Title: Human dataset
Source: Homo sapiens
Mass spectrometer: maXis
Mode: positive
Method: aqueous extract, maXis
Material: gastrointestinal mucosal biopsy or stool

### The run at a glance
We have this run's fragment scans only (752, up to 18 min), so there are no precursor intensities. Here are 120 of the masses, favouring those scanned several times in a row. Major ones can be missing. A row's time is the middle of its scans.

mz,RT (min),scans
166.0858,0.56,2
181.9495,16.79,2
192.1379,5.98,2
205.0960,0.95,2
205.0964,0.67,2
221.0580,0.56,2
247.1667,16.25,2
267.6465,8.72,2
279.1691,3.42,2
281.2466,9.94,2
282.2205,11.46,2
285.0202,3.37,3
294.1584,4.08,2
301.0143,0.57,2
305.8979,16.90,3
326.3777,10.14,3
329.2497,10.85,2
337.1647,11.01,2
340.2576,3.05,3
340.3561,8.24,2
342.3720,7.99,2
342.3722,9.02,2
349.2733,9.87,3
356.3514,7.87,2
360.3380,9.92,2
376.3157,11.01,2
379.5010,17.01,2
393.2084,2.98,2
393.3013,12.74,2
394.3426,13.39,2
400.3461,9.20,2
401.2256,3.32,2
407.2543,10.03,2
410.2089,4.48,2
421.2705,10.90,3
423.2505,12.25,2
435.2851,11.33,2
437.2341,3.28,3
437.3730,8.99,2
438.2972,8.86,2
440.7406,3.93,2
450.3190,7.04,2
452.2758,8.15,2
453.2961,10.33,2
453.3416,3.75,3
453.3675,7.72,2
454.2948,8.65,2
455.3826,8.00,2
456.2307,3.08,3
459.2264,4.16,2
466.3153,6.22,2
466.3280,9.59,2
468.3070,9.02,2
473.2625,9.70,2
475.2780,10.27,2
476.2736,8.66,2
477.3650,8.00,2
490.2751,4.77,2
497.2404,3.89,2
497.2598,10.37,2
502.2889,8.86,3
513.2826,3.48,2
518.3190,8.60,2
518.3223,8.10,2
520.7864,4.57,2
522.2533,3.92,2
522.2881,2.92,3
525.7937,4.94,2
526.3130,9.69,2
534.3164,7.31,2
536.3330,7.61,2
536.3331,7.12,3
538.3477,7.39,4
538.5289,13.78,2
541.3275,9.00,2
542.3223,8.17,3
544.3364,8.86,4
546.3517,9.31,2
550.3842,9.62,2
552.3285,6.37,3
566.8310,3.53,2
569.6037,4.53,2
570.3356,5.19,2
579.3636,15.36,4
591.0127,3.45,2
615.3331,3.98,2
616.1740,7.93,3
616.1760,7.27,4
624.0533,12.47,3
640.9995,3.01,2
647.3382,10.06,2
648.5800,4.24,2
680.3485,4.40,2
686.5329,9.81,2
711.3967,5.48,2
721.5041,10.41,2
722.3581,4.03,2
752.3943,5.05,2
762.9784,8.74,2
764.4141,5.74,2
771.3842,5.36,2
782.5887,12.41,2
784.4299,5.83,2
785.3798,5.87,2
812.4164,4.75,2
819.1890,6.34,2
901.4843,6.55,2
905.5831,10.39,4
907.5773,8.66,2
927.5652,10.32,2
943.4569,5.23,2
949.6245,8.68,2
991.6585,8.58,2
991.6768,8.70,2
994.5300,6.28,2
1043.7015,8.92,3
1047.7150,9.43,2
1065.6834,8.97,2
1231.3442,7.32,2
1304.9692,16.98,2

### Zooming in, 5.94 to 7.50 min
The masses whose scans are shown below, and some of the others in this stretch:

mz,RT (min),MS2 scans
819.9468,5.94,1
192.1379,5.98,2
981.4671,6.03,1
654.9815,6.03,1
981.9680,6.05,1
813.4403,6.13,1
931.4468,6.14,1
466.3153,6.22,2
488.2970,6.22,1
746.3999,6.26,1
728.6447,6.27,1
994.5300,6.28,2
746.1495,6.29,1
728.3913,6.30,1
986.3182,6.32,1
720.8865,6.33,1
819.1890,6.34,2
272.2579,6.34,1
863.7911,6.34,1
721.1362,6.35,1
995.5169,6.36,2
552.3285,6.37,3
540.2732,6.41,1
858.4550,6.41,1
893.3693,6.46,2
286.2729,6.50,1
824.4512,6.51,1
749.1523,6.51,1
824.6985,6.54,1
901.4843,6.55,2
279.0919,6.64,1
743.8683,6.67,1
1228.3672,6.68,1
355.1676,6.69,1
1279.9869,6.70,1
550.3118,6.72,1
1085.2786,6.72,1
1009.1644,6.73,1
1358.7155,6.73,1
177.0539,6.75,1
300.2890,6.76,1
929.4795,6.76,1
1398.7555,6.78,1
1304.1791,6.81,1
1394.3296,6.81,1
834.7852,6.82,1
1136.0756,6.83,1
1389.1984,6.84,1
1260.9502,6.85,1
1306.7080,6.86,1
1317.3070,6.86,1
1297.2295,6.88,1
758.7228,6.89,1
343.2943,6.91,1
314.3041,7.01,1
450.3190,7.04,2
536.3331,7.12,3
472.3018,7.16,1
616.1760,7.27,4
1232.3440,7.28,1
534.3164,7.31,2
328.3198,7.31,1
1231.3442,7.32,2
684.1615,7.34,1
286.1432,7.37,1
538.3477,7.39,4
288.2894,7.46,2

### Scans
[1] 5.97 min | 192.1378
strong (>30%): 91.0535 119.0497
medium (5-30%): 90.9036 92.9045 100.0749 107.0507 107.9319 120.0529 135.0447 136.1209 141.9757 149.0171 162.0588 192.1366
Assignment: Composition C12H18NO+; not identified further. (p = 1.00).
Fragment ions: 192.1366 = C12H18NO+ (precursor) | 119.0497 = C8H7O+ loss of C4H11N | 100.0749 = C5H10NO+ loss of C7H8 | 91.0535 = C7H7+

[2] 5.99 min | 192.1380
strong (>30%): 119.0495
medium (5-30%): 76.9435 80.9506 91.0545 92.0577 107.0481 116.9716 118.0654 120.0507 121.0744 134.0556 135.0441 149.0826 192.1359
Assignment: Composition C12H18NO+; not identified further. A better scan would help confirm this. (p = 0.98).
Fragment ions: 192.1359 = C12H18NO+ (precursor) | 119.0495 = C8H7O+ loss of C4H11N | 118.0654 = C8H8N+ loss of C4H10O | 107.0481 = C7H7O+ loss of C5H11N | 91.0545 = C7H7+

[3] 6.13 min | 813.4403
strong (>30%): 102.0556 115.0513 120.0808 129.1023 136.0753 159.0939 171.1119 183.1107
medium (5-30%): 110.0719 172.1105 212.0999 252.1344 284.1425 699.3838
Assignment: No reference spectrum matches. No confident formula. By mass alone: 120.0808 C8H10N+, 102.0556 C4H8NO2+.

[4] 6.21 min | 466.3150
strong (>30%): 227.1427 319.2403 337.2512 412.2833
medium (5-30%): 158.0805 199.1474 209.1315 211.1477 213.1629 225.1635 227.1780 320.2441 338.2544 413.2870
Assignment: [M+H]+, C26H43NO6, CC(CCC(=O)NCC(=O)O)C1CCC2C3C(O)CC4CC(O)CCC4(C)C3CC(O)C12C, glycocholic acid [level 2] Could also be glycohyocholic acid (CC(CCC(=O)NCC(=O)O)C1CCC2C3C(O)C(O)C4CC(O)CCC4(C)C3CCC12C). (Lipids and lipid-like molecules / Steroids and steroid derivatives).
Fragment ions: 412.2833 = C26H38NO3+ loss of 3 H2O | 337.2512 = C24H33O+ | 319.2403 = C24H31+ | 227.1780 = C17H23+ | 227.1427 = C16H19O+ | 225.1635 = C17H21+ | 213.1629 = C16H21+ | 211.1477 = C16H19+ | 209.1315 = C16H17+ | 199.1474 = C15H19+ | 158.0805 = C7H12NO3+

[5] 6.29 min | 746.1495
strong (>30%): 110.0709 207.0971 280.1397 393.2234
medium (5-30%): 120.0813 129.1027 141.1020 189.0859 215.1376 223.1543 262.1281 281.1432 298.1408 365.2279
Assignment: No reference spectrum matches. No confident formula. By mass alone: 120.0813 C8H10N+.

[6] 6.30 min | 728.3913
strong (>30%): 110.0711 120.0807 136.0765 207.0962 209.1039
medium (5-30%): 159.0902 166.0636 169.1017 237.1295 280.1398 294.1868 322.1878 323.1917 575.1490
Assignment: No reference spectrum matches. No confident formula. By mass alone: 169.1017 C13H13+, 136.0765 C8H10NO+, 120.0807 C8H10N+.

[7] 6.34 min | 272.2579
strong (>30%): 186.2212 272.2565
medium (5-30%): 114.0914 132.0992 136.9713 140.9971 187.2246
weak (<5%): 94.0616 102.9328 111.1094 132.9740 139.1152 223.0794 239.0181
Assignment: Composition C16H34NO2+; not identified further. (p = 0.94).
Ranked candidates for C16H33NO2 [M+H]+: 0.07 delmopinol, CCCC(CCC)CCCC1COCCN1CCO | 0.93 something else
Fragment ions: 272.2565 = C16H34NO2+ (precursor) | 186.2212 = C12H28N+ loss of C4H6O2 | 114.0914 = C6H12NO+

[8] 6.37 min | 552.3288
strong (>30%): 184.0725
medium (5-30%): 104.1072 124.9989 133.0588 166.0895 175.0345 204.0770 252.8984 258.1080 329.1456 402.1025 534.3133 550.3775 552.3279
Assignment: Ion formula probably C26H51NO9P+. A better scan would help confirm this. (p = 0.78).
Fragment ions: 552.3279 = C26H51NO9P+ (precursor) | 534.3133 = C26H49NO8P+ loss of H2O | 258.1080 = C8H21NO6P+ | 204.0770 = C8H15NO3P+ | 184.0725 = C5H15NO4P+ | 124.9989 = C2H6O4P+ | 104.1072 = C5H14NO+

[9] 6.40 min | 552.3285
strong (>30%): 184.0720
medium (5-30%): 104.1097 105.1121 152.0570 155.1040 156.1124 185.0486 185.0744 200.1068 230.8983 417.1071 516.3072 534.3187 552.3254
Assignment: Ion formula probably C26H51NO9P+. A better scan would help confirm this. (p = 0.77).
Fragment ions: 552.3254 = C26H51NO9P+ (precursor) | 534.3187 = C26H49NO8P+ loss of H2O | 516.3072 = C26H47NO7P+ loss of 2 H2O | 200.1068 = C13H14NO+ | 184.0720 = C5H15NO4P+

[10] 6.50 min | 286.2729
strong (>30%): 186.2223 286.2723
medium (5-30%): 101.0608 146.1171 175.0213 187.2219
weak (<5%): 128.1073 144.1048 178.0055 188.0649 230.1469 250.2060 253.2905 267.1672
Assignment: Ion formula probably C17H36NO2+. (p = 0.84).
Fragment ions: 286.2723 = C17H36NO2+ (precursor) | 186.2223 = C12H28N+ | 146.1171 = C7H16NO2+ | 128.1073 = C7H14NO+ | 101.0608 = C5H9O2+

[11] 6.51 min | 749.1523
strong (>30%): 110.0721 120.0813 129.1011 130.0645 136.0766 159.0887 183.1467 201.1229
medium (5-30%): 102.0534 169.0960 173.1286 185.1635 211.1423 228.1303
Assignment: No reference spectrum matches. No confident formula. By mass alone: 136.0766 C8H10NO+, 120.0813 C8H10N+, 102.0534 C4H8NO2+.

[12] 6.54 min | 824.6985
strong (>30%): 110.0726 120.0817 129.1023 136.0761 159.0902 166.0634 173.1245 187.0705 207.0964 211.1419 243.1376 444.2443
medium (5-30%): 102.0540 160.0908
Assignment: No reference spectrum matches. No confident formula. By mass alone: 120.0817 C8H10N+, 102.0540 C4H8NO2+.

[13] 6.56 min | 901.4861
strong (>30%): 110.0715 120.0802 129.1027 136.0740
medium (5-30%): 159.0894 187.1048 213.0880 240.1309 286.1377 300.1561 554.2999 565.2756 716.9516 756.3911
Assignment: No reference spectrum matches. No confident formula.

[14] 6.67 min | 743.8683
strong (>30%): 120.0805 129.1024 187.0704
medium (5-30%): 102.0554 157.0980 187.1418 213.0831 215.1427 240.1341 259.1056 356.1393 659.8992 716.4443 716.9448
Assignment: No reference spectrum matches. No confident formula. By mass alone: 120.0805 C8H10N+, 102.0554 C4H8NO2+.

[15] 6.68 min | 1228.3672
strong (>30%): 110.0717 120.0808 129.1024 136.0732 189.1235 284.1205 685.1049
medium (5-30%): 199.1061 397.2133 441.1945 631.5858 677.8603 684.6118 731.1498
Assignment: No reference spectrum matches. No confident formula. By mass alone: 120.0808 C8H10N+.

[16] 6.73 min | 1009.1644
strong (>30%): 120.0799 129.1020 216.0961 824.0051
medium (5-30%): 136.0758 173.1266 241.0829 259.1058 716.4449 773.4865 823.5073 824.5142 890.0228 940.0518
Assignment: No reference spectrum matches. No confident formula.

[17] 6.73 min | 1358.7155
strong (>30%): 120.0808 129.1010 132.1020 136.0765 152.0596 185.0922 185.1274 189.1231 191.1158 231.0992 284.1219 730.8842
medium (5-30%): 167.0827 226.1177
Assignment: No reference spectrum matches. No confident formula. By mass alone: 136.0765 C8H10NO+, 120.0808 C8H10N+.

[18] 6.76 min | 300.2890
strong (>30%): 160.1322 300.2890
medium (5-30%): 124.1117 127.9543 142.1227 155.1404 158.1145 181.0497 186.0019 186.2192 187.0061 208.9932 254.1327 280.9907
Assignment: Ion formula probably C18H38NO2+.

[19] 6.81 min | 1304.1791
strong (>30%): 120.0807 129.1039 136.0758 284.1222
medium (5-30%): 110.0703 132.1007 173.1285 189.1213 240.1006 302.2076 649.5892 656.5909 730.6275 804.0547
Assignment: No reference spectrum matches. No confident formula. By mass alone: 120.0807 C8H10N+.

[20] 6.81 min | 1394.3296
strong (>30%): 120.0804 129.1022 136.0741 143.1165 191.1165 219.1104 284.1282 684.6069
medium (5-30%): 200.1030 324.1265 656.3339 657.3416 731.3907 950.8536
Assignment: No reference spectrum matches. No confident formula. By mass alone: 120.0804 C8H10N+.

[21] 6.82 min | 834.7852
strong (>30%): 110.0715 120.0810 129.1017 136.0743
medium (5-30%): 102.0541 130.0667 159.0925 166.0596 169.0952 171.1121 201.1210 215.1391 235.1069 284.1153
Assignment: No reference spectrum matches. No confident formula. By mass alone: 120.0810 C8H10N+, 102.0541 C4H8NO2+.

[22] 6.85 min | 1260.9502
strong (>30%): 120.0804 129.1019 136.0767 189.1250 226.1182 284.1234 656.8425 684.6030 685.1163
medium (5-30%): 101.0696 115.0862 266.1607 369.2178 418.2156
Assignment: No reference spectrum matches. No confident formula. By mass alone: 120.0804 C8H10N+, 115.0862 C5H11N2O+, 101.0696 C4H9N2O+.

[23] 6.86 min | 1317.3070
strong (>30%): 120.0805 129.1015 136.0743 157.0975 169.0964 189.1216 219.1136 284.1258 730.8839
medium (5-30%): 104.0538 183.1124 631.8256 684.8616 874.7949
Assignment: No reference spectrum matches. No confident formula. By mass alone: 120.0805 C8H10N+.

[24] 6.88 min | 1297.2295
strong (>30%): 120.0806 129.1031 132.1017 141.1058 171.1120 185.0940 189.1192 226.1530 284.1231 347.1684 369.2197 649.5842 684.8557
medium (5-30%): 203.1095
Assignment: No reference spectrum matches. No confident formula. By mass alone: 129.1031 C6H13N2O+, 120.0806 C8H10N+.

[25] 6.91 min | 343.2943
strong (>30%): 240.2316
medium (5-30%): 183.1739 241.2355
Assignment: Composition C19H39N2O3+; not identified further. (p = 1.00). Likely class: Carboxylic acids and derivatives.
Fragment ions: 240.2316 = C15H30NO+ | 183.1739 = C12H23O+

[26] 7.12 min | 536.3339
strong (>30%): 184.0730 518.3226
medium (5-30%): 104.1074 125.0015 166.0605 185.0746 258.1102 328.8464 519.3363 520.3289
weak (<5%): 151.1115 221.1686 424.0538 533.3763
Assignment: C26H51NO8P+; most likely C26H50NO8P as [M+H]+. No structure assigned. (p = 0.74). Likely class: Glycerophospholipids.
Fragment ions: 518.3226 = C26H49NO7P+ loss of H2O | 184.0730 = C5H15NO4P+ | 151.1115 = C10H15O+ | 104.1074 = C5H14NO+

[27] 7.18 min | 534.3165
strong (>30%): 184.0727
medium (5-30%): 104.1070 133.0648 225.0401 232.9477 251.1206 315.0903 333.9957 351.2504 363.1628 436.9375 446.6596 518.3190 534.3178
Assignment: Ion formula probably C26H49NO8P+.

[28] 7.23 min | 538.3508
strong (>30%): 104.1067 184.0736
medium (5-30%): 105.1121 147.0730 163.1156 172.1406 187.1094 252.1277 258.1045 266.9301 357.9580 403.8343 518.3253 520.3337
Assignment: Tentatively the lipid LPC 18:1;O (C26H52NO8P, [M+H]+). (p = 0.59).
Fragment ions: 184.0736 = C5H15NO4P+ | 104.1067 = C5H14NO+

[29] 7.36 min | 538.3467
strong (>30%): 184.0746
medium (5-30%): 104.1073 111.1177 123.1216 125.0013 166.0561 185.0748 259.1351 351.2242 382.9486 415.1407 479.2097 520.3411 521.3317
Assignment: Tentatively the lipid LPC 18:1;O (C26H52NO8P, [M+H]+).

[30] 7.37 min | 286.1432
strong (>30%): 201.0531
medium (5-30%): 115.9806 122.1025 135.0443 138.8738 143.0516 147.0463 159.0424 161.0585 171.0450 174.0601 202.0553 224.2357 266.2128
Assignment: Composition C17H20NO3+; not identified further. (p = 1.00). Likely class: Benzodioxoles.
Fragment ions: 201.0531 = C12H9O3+ loss of C5H11N | 171.0450 = C11H7O2+ | 161.0585 = C10H9O2+ | 159.0424 = C10H7O2+ | 135.0443 = C8H7O2+

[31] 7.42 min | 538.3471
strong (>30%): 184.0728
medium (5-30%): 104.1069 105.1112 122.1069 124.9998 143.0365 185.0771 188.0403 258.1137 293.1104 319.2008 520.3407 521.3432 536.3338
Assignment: Tentatively the lipid LPC 18:1;O (C26H52NO8P, [M+H]+). (p = 0.59).
Fragment ions: 520.3407 = C26H51NO7P+ loss of H2O | 319.2008 = C16H32O4P+ | 258.1137 = C15H16NO3+ | 184.0728 = C5H15NO4P+ | 124.9998 = C2H6O4P+ | 104.1069 = C5H14NO+

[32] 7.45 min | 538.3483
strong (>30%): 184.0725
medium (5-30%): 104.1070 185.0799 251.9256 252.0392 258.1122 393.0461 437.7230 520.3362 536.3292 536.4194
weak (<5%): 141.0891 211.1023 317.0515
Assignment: Tentatively the lipid LPC 18:1;O (C26H52NO8P, [M+H]+). (p = 0.59).
Fragment ions: 520.3362 = C26H51NO7P+ loss of H2O | 258.1122 = C15H16NO3+ | 185.0799 = C9H13O4+ | 184.0725 = C5H15NO4P+ | 104.1070 = C5H14NO+

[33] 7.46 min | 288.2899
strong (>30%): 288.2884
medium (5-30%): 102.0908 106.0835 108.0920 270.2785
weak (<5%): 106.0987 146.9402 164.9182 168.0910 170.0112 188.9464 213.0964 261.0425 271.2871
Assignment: Ion formula probably C17H38NO2+.

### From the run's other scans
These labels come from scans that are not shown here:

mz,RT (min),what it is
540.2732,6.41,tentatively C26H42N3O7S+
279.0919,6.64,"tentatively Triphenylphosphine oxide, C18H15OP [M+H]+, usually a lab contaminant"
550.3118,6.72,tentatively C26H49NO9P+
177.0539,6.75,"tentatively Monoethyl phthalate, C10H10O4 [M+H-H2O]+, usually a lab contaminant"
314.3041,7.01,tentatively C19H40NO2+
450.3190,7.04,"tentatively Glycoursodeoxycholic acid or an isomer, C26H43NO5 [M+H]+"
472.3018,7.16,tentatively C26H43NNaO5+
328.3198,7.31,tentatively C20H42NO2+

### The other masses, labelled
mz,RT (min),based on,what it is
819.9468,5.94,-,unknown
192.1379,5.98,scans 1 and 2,C12H18NO+
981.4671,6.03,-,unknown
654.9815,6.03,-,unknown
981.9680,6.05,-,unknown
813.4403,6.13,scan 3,unknown
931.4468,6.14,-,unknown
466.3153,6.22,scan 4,"putatively glycocholic acid or an isomer, C26H43NO6 [M+H]+"
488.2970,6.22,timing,probably [M+Na]+ of the molecule that gives 466.3153 (putatively glycocholic acid or an isomer)
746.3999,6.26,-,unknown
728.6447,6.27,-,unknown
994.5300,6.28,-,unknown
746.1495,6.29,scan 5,unknown
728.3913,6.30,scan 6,unknown
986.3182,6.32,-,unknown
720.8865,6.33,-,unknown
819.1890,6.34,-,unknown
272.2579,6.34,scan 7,C16H34NO2+
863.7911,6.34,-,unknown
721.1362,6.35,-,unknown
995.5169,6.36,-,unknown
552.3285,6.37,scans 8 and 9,tentatively C26H51NO9P+
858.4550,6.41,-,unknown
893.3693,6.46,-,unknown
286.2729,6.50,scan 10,tentatively C17H36NO2+
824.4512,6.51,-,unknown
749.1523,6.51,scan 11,unknown
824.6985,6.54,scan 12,unknown
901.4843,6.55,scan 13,unknown
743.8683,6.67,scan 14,unknown
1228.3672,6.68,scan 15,unknown
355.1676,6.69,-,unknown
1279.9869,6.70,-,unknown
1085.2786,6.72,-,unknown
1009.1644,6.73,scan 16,unknown
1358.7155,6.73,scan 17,unknown
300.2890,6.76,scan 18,tentatively C18H38NO2+
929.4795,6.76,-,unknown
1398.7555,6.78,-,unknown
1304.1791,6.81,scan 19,unknown
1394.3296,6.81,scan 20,unknown
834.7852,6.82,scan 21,unknown
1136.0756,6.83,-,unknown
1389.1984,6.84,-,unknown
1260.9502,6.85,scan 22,unknown
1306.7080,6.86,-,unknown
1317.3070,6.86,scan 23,unknown
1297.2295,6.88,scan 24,unknown
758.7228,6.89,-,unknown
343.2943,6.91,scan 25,C19H39N2O3+
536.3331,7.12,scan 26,probably C26H50NO8P [M+H]+
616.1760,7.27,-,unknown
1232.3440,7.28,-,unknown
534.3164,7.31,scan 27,tentatively C26H49NO8P+
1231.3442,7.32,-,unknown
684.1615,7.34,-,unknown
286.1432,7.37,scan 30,C17H20NO3+
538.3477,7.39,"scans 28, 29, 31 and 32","tentatively LPC 18:1;O, C26H52NO8P [M+H]+"
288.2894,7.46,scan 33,tentatively C17H38NO2+

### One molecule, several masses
- At 6.22 min, 2 masses probably come from one molecule, putatively glycocholic acid or an isomer (C26H43NO6): 466.3153 [M+H]+ and 488.2970 [M+Na]+.